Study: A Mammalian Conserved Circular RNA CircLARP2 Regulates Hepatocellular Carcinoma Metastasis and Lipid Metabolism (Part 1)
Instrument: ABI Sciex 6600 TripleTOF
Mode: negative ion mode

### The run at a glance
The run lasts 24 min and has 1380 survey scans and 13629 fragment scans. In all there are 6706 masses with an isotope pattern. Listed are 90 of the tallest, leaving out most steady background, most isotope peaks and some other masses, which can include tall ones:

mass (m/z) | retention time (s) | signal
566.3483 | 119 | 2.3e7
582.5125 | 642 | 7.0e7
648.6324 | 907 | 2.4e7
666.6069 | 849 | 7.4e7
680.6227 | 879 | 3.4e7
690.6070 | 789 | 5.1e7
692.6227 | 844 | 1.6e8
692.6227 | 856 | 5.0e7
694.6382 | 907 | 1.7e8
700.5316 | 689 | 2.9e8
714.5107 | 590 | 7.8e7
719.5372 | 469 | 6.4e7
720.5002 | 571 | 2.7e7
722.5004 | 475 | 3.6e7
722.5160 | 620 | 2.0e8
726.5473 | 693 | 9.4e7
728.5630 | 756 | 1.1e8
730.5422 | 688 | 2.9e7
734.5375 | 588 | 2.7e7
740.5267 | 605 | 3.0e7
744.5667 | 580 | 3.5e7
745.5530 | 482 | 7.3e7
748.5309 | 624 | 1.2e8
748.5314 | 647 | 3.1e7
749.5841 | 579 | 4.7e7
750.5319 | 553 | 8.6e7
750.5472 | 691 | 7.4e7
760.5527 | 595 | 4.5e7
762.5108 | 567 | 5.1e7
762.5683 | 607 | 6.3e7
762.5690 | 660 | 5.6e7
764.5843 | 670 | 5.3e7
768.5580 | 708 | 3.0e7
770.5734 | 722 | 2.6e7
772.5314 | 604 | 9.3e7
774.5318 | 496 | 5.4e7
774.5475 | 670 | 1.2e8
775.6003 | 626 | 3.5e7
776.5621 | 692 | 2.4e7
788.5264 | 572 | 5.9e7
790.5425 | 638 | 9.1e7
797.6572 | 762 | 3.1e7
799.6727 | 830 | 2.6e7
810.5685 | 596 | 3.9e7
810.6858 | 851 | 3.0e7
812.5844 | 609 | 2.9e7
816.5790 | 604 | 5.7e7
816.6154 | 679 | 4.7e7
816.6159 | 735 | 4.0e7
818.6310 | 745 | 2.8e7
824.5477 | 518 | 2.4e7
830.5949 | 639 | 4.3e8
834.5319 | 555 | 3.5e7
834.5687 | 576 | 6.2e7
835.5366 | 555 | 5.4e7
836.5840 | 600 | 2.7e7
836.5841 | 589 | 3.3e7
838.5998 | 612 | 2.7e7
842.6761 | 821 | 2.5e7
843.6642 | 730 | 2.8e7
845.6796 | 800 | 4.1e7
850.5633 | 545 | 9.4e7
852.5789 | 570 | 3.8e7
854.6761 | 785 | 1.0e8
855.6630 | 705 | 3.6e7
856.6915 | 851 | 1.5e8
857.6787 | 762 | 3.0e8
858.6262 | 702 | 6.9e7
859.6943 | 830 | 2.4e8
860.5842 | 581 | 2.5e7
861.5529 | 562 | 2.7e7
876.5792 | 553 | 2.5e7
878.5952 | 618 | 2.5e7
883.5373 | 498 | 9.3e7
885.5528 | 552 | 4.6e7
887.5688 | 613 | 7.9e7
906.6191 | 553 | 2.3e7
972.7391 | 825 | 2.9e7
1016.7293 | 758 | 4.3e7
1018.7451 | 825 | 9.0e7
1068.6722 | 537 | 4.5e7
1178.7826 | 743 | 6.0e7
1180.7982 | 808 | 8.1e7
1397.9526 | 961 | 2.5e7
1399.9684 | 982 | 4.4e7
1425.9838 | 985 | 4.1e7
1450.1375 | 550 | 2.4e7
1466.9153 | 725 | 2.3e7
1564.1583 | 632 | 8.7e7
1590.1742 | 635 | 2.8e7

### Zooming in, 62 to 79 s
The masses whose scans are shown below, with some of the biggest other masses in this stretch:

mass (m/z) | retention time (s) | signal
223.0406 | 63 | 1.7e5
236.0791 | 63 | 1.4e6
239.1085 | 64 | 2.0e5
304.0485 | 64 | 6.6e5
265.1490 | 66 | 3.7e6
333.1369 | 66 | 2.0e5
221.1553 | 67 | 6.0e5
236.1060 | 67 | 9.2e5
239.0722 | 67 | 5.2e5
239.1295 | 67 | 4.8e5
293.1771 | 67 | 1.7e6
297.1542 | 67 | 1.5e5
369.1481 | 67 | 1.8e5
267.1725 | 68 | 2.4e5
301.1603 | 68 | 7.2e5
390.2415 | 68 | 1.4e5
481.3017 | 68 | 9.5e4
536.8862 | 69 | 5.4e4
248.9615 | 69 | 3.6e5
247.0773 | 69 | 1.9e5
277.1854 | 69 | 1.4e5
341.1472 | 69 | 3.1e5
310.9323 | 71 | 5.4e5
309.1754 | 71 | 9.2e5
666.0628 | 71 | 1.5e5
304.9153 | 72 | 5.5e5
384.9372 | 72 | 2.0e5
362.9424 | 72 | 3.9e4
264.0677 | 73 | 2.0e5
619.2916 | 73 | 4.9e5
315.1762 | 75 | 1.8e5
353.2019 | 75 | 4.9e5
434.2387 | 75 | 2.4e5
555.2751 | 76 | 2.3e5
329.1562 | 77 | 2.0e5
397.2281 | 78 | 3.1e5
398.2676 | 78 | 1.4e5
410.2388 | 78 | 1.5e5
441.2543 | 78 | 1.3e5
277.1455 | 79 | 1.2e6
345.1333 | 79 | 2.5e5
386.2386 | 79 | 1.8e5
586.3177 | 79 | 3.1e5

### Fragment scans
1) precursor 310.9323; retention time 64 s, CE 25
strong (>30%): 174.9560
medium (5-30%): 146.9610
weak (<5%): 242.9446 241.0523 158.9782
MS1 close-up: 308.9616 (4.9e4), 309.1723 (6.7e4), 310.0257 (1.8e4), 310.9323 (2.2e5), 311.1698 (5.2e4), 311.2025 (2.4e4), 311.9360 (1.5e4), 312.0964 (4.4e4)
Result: Likely inorganic or metal-containing ion.

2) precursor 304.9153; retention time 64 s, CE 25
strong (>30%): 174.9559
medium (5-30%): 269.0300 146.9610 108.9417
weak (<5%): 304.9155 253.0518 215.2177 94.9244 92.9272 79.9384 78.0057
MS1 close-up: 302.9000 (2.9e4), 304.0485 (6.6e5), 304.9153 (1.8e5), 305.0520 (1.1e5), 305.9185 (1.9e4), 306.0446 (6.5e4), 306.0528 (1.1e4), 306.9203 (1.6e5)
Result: Likely inorganic or metal-containing ion.

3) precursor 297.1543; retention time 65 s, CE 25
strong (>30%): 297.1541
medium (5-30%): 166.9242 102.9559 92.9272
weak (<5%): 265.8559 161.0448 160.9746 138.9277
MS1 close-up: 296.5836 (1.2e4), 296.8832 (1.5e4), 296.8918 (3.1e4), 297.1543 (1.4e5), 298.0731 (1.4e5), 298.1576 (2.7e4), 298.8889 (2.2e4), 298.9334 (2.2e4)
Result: Likely inorganic or metal-containing ion.

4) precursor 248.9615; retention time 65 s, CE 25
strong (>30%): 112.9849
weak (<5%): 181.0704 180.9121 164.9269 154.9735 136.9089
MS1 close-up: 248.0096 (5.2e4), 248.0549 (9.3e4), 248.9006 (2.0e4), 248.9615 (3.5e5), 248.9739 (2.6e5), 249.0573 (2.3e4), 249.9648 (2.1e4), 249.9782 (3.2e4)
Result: Likely inorganic or metal-containing ion. A better scan would help confirm this. The spectrum may be mixed.

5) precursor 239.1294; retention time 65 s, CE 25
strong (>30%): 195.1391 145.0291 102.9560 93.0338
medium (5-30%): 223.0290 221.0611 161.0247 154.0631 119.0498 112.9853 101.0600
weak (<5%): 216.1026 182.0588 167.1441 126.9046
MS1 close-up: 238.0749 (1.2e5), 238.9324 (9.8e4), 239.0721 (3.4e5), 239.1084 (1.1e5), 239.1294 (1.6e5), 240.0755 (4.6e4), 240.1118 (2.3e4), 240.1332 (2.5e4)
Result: Precursor loses CO2 to 195.1391. The spectrum may be mixed.

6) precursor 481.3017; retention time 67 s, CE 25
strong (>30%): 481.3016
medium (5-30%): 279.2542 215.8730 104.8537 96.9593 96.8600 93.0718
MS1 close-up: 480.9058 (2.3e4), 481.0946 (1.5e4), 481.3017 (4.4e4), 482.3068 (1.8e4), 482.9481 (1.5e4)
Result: Tentative composition C27H45O5S-.

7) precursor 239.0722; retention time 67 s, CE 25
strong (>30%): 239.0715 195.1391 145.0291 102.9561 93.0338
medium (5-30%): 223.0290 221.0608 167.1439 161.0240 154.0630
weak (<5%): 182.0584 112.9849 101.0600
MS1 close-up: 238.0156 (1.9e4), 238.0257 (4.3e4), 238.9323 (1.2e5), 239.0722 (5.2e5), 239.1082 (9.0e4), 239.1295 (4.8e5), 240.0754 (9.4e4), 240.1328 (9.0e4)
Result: Tentative composition C15H11O3-. The spectrum may be mixed.

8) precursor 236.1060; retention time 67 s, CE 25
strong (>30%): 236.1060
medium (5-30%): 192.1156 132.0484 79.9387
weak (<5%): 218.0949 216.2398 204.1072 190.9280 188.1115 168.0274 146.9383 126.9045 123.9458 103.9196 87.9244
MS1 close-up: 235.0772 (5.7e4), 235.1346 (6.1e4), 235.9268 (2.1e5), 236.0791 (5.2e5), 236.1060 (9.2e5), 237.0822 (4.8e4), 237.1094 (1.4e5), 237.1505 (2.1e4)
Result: Precursor loses H2O to 218.0949, CO2 to 192.1156.

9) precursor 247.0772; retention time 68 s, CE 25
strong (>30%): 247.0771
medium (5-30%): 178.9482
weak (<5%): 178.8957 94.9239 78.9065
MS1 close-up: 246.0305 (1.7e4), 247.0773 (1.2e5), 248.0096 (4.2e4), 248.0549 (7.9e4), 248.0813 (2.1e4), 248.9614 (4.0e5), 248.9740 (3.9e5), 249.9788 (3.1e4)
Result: Tentative composition C17H11O2-.

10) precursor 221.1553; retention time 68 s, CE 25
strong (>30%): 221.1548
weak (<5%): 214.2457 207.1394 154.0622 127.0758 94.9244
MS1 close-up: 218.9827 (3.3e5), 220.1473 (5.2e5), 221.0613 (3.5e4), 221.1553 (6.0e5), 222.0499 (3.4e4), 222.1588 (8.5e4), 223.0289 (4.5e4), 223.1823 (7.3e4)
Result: Tentative composition C14H21O2-. A better scan would help confirm this.

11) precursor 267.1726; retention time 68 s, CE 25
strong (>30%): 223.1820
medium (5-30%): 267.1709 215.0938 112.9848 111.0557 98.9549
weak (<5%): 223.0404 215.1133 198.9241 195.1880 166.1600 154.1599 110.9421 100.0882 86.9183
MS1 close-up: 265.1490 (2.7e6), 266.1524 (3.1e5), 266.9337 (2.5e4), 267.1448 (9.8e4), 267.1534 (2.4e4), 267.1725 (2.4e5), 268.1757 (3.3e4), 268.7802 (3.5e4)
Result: Tentative composition C14H23N2O3-.
Peak assignments: 267.1709 = C14H23N2O3- precursor | 223.1820 = C13H23N2O- | 195.1880 = C12H23N2- | 166.1600 = C11H20N- | 154.1599 = C10H20N-

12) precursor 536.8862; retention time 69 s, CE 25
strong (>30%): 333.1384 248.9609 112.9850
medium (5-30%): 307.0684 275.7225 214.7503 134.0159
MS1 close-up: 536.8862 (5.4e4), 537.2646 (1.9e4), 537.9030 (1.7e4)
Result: Likely inorganic or metal-containing ion.

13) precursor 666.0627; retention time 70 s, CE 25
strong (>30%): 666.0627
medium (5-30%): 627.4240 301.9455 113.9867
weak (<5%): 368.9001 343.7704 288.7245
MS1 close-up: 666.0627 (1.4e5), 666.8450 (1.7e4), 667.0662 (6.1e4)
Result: Likely inorganic or metal-containing ion.

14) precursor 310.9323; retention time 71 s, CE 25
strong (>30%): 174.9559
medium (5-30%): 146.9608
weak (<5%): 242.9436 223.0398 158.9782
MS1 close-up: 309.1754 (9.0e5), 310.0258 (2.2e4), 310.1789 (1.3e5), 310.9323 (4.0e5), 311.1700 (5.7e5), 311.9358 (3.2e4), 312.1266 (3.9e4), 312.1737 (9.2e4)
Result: Likely inorganic or metal-containing ion. The spectrum may be mixed.

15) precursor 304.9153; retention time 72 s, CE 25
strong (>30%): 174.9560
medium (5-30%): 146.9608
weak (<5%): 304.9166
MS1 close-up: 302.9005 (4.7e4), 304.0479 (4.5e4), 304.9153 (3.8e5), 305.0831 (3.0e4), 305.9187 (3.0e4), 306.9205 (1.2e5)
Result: Likely inorganic or metal-containing ion. A better scan would help confirm this.

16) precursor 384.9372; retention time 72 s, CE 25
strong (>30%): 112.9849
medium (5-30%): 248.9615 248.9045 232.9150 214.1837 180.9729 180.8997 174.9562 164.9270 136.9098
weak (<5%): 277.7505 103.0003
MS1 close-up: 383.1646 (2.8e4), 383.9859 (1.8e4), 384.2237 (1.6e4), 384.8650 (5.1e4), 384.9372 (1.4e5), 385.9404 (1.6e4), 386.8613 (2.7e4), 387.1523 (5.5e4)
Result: Likely inorganic or metal-containing ion.

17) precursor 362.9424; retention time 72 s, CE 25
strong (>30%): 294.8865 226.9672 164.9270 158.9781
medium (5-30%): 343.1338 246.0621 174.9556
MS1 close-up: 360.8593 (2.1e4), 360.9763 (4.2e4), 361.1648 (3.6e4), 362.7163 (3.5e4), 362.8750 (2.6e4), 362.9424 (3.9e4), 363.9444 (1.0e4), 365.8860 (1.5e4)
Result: Likely inorganic or metal-containing ion. The spectrum may be mixed.

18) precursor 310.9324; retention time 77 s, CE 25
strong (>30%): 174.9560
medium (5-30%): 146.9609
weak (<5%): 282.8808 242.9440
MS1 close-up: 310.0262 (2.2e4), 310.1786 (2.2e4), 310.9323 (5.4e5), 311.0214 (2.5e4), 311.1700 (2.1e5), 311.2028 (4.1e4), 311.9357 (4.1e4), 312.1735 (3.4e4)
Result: Likely inorganic or metal-containing ion.

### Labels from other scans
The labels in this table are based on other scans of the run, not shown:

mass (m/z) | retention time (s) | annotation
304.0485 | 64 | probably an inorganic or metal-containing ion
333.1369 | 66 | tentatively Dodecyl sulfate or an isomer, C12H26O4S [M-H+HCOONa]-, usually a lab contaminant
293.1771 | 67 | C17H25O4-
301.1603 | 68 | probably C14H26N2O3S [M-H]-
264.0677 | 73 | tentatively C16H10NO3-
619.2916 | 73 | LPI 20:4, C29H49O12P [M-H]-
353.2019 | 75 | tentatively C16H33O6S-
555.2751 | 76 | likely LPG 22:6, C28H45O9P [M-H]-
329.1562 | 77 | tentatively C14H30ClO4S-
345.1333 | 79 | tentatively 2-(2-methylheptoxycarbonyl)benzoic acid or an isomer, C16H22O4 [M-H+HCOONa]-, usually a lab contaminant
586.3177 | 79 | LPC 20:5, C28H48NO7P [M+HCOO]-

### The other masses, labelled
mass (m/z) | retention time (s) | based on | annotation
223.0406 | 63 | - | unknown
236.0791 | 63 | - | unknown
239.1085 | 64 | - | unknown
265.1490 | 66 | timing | probably [M-H]- of the molecule that gives 333.1369 (tentatively Dodecyl sulfate or an isomer), usually a lab contaminant
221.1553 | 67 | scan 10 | tentatively C14H21O2-
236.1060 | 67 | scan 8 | unknown
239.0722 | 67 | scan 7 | tentatively C15H11O3- (the spectrum may be mixed)
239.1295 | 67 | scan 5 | unknown
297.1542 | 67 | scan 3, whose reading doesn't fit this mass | unknown
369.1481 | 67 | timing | probably [M-H+HCOONa]- of the molecule that gives 301.1603 (C14H26N2O3S)
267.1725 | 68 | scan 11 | tentatively C14H23N2O3-
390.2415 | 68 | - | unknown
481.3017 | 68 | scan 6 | tentatively C27H45O5S-
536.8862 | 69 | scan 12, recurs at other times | probably an inorganic or metal-containing ion (perhaps background, or a peak's tail)
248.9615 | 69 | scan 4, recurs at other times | probably an inorganic or metal-containing ion (perhaps background, or a peak's tail)
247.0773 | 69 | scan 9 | tentatively C17H11O2-
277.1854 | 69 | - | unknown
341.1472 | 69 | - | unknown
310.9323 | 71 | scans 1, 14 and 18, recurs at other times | probably an inorganic or metal-containing ion (perhaps background, or a peak's tail)
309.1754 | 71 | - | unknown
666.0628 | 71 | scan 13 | probably an inorganic or metal-containing ion
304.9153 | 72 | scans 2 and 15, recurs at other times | probably an inorganic or metal-containing ion (perhaps background, or a peak's tail)
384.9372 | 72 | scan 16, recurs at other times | probably an inorganic or metal-containing ion (perhaps background, or a peak's tail)
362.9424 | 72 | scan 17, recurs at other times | probably an inorganic or metal-containing ion (perhaps background, or a peak's tail)
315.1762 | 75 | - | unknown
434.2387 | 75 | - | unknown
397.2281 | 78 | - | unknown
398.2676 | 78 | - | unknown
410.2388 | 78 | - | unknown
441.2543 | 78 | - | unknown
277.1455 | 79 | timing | probably [M-H]- of the molecule that gives 345.1333 (tentatively 2-(2-methylheptoxycarbonyl)benzoic acid or an isomer), usually a lab contaminant
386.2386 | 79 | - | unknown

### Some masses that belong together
- At 66 s, 2 masses probably come from one molecule, tentatively Dodecyl sulfate or an isomer (C12H26O4S), usually a lab contaminant: 333.1369 [M-H+HCOONa]- and 265.1490 [M-H]-.
- At 68 s, 2 masses probably come from one molecule, C14H26N2O3S: 301.1603 [M-H]- and 369.1481 [M-H+HCOONa]-.
- At 79 s, 2 masses probably come from one molecule, tentatively 2-(2-methylheptoxycarbonyl)benzoic acid or an isomer (C16H22O4), usually a lab contaminant: 345.1333 [M-H+HCOONa]- and 277.1455 [M-H]-.